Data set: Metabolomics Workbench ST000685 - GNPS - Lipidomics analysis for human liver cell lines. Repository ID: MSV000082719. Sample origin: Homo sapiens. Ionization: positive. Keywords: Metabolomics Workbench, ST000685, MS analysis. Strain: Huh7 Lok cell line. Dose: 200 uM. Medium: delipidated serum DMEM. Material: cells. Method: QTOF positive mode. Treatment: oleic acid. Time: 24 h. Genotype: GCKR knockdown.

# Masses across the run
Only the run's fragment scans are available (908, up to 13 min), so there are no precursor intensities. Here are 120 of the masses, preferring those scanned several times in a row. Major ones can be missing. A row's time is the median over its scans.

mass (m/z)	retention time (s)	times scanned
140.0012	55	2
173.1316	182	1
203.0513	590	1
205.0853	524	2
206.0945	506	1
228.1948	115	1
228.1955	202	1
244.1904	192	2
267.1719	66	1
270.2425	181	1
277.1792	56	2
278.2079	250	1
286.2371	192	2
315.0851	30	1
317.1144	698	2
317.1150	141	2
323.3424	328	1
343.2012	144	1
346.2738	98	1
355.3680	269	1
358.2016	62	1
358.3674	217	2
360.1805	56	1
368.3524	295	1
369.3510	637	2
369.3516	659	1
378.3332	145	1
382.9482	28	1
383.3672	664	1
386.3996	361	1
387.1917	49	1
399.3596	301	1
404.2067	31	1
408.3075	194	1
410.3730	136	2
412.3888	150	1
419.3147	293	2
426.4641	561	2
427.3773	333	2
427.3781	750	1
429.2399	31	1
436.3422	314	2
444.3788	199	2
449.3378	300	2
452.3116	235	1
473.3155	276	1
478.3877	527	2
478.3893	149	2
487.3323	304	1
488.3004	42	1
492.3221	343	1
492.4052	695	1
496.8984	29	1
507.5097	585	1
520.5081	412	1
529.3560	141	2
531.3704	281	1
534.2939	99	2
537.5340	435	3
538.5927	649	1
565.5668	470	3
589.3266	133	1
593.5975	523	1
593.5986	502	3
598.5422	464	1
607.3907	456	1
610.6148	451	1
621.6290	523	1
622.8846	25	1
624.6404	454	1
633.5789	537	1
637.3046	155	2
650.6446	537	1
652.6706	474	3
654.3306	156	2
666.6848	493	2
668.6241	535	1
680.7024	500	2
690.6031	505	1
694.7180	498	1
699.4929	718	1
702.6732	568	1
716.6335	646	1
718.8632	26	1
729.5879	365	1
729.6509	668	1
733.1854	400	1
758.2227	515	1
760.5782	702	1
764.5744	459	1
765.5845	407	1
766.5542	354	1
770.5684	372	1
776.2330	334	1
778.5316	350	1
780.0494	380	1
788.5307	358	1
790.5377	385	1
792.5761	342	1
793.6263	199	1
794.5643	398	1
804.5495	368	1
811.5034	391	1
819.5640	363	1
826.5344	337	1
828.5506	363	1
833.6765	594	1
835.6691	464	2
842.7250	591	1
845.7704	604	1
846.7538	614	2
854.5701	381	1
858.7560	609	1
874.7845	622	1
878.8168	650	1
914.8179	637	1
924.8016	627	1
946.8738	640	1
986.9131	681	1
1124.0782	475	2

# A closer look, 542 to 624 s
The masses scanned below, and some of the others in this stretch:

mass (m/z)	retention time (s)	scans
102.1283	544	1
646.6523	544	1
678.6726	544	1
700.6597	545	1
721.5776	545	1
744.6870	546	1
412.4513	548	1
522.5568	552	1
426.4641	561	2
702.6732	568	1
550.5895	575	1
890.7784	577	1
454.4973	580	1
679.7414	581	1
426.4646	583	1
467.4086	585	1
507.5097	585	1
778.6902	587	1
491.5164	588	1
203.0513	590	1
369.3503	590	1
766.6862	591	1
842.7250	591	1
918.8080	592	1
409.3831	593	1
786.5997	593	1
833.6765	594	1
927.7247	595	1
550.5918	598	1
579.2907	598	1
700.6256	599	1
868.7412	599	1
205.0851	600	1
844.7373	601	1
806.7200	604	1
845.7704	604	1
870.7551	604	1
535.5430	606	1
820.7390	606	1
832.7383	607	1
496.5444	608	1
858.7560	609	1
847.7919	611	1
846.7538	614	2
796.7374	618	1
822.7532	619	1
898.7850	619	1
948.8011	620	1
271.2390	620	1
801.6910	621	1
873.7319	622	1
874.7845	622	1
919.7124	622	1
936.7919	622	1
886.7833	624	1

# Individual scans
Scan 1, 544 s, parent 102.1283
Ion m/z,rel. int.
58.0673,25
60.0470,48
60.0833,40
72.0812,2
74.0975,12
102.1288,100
Ion formula probably C6H16N+.

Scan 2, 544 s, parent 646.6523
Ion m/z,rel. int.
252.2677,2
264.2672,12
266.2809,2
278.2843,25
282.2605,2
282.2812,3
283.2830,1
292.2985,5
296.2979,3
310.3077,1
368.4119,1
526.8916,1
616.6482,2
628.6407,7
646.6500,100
Fragments are those of a ceramide. Mass fits Cer 43:1;O2, C43H85NO3, as [M+H-H2O]+.
Peak assignments:
- 252.2677: C17H34N+
- 264.2672: C18H34N+
- 278.2843: C19H36N+
- 292.2985: C20H38N+
- 628.6407: C43H82NO+ (H2O lost)
- 646.6500: C43H84NO2+ precursor

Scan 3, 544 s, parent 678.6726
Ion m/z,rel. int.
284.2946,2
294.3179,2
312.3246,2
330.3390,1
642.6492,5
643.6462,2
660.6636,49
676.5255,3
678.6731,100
Tentatively the lipid Cer 44:1;O2 (C44H87NO3, [M+H]+).
Peak assignments:
- 312.3246: C20H42NO+
- 642.6492: C44H84NO+ (2 H2O lost)
- 660.6636: C44H86NO2+ (H2O lost)
- 678.6731: C44H88NO3+ precursor

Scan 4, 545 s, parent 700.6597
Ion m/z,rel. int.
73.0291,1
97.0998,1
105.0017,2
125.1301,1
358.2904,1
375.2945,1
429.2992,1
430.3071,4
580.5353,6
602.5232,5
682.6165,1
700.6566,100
Appears at about the same time as scan 3, and together they fit one molecule, C44H87NO3, as [M+H]+ there and [M+Na]+ here. So this ion is probably C44H87NNaO3+.

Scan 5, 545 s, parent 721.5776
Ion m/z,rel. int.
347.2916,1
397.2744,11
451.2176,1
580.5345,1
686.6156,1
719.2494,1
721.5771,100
Tentatively CCCCCCCCCC=CCCCCCCCCCC(=O)OC1CCC2(C)C(CCC3C2CC(O)C2(C)C(C(C)CCC(=O)O)CCC32)C1 or a related isomer (C45H78O5, [M+Na]+).
Peak assignments:
- 397.2744: C26H37O3+
- 721.5771: C45H78NaO5+ precursor

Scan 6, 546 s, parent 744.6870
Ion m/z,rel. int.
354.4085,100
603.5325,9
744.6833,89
Tentative formulas, best first: C48H90NO4+, score 0.52. Assuming C48H90NO4+: assigned ions: 603.5325 C39H71O4+, 354.4085 C24H52N+.

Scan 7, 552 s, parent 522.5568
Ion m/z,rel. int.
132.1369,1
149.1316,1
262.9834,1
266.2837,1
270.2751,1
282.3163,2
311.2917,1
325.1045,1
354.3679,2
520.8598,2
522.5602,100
Ion formula probably C35H72NO+. This scan alone may not settle the call.

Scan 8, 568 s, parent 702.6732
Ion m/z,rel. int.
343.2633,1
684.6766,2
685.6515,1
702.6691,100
Ion formula C44H89NNaO3+; adduct and structure open. Another ion of the same compound would help confirm this.

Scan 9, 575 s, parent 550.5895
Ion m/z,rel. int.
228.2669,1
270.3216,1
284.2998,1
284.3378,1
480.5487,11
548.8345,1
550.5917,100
Ion formula C37H76NO+; adduct and structure open.
Peak assignments:
- 228.2669: C15H34N+
- 480.5487: C33H70N+ (C4H6O lost)
- 550.5917: C37H76NO+ precursor

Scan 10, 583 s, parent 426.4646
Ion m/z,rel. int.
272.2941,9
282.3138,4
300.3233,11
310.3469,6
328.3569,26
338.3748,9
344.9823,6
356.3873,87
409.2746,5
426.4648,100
Ion formula C28H60NO+; adduct and structure open.
Peak assignments:
- 272.2941: C17H38NO+ (C11H22 lost)
- 282.3138: C19H40N+ (C9H20O lost)
- 300.3233: C19H42NO+ (C9H18 lost)
- 310.3469: C21H44N+ (C7H16O lost)
- 328.3569: C21H46NO+ (C7H14 lost)
- 356.3873: C23H50NO+ (C5H10 lost)
- 426.4648: C28H60NO+ precursor

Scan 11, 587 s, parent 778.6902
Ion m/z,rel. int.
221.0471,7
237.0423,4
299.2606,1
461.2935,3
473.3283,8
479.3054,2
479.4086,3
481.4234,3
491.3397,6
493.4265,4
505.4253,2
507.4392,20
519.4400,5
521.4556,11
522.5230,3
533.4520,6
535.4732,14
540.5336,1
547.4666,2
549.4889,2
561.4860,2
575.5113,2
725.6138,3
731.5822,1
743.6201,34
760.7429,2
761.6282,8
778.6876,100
Ion formula C48H92NO6+; adduct and structure open.

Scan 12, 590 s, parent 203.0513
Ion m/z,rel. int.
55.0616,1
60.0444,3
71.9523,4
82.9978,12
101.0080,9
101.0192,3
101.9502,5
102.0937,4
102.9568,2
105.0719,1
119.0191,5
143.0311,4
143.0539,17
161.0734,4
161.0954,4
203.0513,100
Precursor loses C2H4O2 to 143.0311.

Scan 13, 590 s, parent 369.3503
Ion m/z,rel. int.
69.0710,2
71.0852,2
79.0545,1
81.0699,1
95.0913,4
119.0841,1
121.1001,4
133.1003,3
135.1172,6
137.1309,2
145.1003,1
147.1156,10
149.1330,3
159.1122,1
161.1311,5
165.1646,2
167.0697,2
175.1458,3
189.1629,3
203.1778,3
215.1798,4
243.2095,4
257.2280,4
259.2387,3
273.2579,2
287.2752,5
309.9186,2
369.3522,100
Ion formula C27H45+; adduct and structure open.
Peak assignments:
- 71.0852: C5H11+
- 79.0545: C6H7+
- 81.0699: C6H9+
- 119.0841: C9H11+
- 121.1001: C9H13+
- 133.1003: C10H13+
- 135.1172: C10H15+
- 145.1003: C11H13+
- 147.1156: C11H15+
- 149.1330: C11H17+
- 161.1311: C12H17+
- 165.1646: C12H21+
- 189.1629: C14H21+ (C13H24 lost)
- 203.1778: C15H23+ (C12H22 lost)
- 215.1798: C16H23+ (C11H22 lost)
- 243.2095: C18H27+ (C9H18 lost)
- 273.2579: C20H33+ (C7H12 lost)
- 369.3522: C27H45+ precursor

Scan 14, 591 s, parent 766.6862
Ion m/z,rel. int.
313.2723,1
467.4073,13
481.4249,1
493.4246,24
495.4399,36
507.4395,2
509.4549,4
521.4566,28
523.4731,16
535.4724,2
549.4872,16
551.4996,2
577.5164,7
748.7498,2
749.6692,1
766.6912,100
Likely formula C47H88O6 ([M+NH4]+, ion C47H92NO6+). Class: Glycerolipids.
Peak assignments:
- 467.4073: C29H55O4+
- 493.4246: C31H57O4+
- 495.4399: C31H59O4+
- 507.4395: C32H59O4+
- 509.4549: C32H61O4+
- 521.4566: C33H61O4+
- 523.4731: C33H63O4+
- 535.4724: C34H63O4+
- 549.4872: C35H65O4+
- 551.4996: C35H67O4+
- 577.5164: C37H69O4+ (C10H23NO2 lost)
- 766.6912: C47H92NO6+ precursor

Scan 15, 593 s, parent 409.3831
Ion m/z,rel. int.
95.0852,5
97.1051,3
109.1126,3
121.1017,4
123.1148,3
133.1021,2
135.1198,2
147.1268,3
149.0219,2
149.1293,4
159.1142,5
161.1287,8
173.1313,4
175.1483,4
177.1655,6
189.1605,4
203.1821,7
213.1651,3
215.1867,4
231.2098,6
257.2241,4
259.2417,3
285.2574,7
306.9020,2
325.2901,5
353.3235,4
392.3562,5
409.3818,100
Ion formula probably C30H49+. This scan alone may not settle the call.

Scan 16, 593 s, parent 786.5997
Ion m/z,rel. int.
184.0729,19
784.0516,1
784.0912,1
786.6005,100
Ion formula C44H85NO8P+; adduct and structure open. Class: Glycerophospholipids.
Peak assignments:
- 184.0729: C5H15NO4P+
- 786.6005: C44H85NO8P+ precursor

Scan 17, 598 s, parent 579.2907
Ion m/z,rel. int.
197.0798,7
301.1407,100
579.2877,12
Ion formula probably C32H44NaO8+. This scan alone may not settle the call.
Peak assignments:
- 197.0798: C10H13O4+
- 579.2877: C32H44NaO8+ precursor

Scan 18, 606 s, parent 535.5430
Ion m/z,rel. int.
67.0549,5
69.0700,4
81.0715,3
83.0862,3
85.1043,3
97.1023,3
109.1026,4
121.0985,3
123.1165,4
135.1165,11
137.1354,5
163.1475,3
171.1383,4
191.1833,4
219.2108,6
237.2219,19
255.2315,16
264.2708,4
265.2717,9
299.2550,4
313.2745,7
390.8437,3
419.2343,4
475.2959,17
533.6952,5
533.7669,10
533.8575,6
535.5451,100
Low-mass fragments fit 163.1475 C12H19+, 135.1165 C10H15+, 123.1165 C9H15+, 83.0862 C6H11+, 69.0700 C5H9+, 67.0549 C5H7+.

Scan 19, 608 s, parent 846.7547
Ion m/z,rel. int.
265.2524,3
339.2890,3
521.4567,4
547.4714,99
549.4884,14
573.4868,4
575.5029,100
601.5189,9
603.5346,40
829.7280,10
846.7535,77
Level 3: TG 50:3 | C53H96O6 | [M+NH4]+.
Peak assignments:
- 547.4714: C35H63O4+
- 549.4884: C35H65O4+
- 575.5029: C37H67O4+
- 601.5189: C39H69O4+
- 603.5346: C39H71O4+
- 829.7280: C53H97O6+ (NH3 lost)
- 846.7535: C53H100NO6+ precursor

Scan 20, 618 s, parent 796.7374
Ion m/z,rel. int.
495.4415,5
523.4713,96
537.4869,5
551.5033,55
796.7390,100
Lipid: TG 46:0 (C49H94O6, [M+NH4]+).
Peak assignments:
- 495.4415: C31H59O4+
- 523.4713: C33H63O4+
- 537.4869: C34H65O4+
- 551.5033: C35H67O4+
- 796.7390: C49H98NO6+ precursor

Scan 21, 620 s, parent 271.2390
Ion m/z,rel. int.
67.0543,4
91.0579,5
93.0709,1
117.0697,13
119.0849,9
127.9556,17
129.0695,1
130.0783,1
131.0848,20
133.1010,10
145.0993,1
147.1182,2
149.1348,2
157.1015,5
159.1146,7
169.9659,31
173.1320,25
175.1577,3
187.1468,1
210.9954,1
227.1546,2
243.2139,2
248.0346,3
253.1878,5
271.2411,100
Low-mass fragments fit 67.0543 C5H7+.

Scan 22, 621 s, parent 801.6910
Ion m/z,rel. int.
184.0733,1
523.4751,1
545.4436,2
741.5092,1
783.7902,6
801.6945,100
Appears at about the same time as scan 20, and together they fit one molecule, C49H94O6, as [M+NH4]+ there and [M+Na]+ here. So this ion is probably C49H94NaO6+.

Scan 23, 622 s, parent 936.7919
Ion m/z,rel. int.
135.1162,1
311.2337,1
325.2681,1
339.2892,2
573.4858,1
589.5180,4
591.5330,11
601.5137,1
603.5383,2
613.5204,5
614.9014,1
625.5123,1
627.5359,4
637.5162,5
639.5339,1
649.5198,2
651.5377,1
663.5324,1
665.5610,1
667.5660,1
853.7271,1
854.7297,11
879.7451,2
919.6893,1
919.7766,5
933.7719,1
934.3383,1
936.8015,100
Ion formula probably C60H106NO6+.
Peak assignments:
- 135.1162: C10H15+
- 339.2892: C21H39O3+
- 573.4858: C37H65O4+
- 589.5180: C38H69O4+
- 591.5330: C38H71O4+
- 601.5137: C39H69O4+
- 613.5204: C40H69O4+
- 627.5359: C41H71O4+
- 637.5162: C42H69O4+
- 639.5339: C42H71O4+
- 649.5198: C43H69O4+
- 651.5377: C43H71O4+
- 663.5324: C44H71O4+
- 667.5660: C44H75O4+
- 853.7271: C55H97O6+ (C5H9N lost)
- 854.7297: C55H98O6+•
- 879.7451: C57H99O6+ (C3H7N lost)
- 919.7766: C60H103O6+ (NH3 lost)
- 936.8015: C60H106NO6+ precursor

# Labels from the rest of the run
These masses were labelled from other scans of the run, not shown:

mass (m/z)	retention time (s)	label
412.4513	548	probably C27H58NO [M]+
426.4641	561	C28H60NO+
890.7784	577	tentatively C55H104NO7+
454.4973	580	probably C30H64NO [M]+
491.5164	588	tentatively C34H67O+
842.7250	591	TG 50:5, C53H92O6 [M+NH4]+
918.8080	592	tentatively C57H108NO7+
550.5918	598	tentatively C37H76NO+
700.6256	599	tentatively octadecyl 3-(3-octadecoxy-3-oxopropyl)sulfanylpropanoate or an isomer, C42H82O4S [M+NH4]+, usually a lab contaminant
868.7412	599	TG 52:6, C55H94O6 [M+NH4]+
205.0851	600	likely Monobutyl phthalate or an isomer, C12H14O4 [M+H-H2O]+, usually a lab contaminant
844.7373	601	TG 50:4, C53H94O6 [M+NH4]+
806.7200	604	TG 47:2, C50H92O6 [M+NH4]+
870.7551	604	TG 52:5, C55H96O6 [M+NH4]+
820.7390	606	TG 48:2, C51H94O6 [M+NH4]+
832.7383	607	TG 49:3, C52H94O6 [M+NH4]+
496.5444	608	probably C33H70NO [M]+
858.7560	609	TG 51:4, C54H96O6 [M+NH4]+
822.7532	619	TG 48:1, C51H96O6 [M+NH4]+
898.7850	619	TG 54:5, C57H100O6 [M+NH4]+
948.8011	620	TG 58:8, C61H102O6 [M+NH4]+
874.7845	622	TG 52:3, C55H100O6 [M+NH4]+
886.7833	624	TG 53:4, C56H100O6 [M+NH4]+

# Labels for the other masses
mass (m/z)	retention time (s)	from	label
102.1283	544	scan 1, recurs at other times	tentatively C6H16N+ (perhaps background, or a peak's tail)
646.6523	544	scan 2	Cer 43:1;O2, C43H85NO3 [M+H-H2O]+
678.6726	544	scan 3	tentatively Cer 44:1;O2, C44H87NO3 [M+H]+
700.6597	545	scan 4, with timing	probably [M+Na]+ of the molecule that gives 678.6726 (tentatively Cer 44:1;O2)
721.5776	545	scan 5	tentatively CCCCCCCCCC=CCCCCCCCCCC(=O)OC1CCC2(C)C(CCC3C2CC(O)C2(C)C(C(C)CCC(=O)O)CCC32)C1 or an isomer, C45H78O5 [M+Na]+
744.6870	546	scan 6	not assigned
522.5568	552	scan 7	tentatively C35H72NO+
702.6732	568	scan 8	probably C44H89NNaO3+
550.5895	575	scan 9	C37H76NO+
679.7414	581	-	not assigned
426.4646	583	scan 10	C28H60NO+
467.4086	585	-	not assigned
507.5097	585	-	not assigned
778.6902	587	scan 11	probably C48H92NO6+
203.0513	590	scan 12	not assigned
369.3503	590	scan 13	C27H45+
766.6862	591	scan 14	probably C47H88O6 [M+NH4]+
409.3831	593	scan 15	tentatively C30H49+
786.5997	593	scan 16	C44H85NO8P+
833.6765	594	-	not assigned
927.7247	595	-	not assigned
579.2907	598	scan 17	tentatively C32H44NaO8+
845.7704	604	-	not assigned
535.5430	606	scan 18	not assigned
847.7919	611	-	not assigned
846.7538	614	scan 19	TG 50:3, C53H96O6 [M+NH4]+
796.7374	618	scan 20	TG 46:0, C49H94O6 [M+NH4]+
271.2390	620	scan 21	not assigned
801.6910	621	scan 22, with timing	probably [M+Na]+ of the molecule that gives 796.7374 (TG 46:0)
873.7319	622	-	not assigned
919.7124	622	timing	probably [M+K]+ of the molecule that gives 898.7850 (TG 54:5)
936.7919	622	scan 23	tentatively C60H106NO6+

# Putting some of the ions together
- At 544 s, 2 masses probably come from one molecule, tentatively Cer 44:1;O2 (C44H87NO3): 678.6726 [M+H]+ and 700.6597 [M+Na]+.
- At 618 s, 2 masses probably come from one molecule, TG 46:0 (C49H94O6): 796.7374 [M+NH4]+ and 801.6910 [M+Na]+.
- At 619 s, 2 masses probably come from one molecule, TG 54:5 (C57H100O6): 898.7850 [M+NH4]+ and 919.7124 [M+K]+.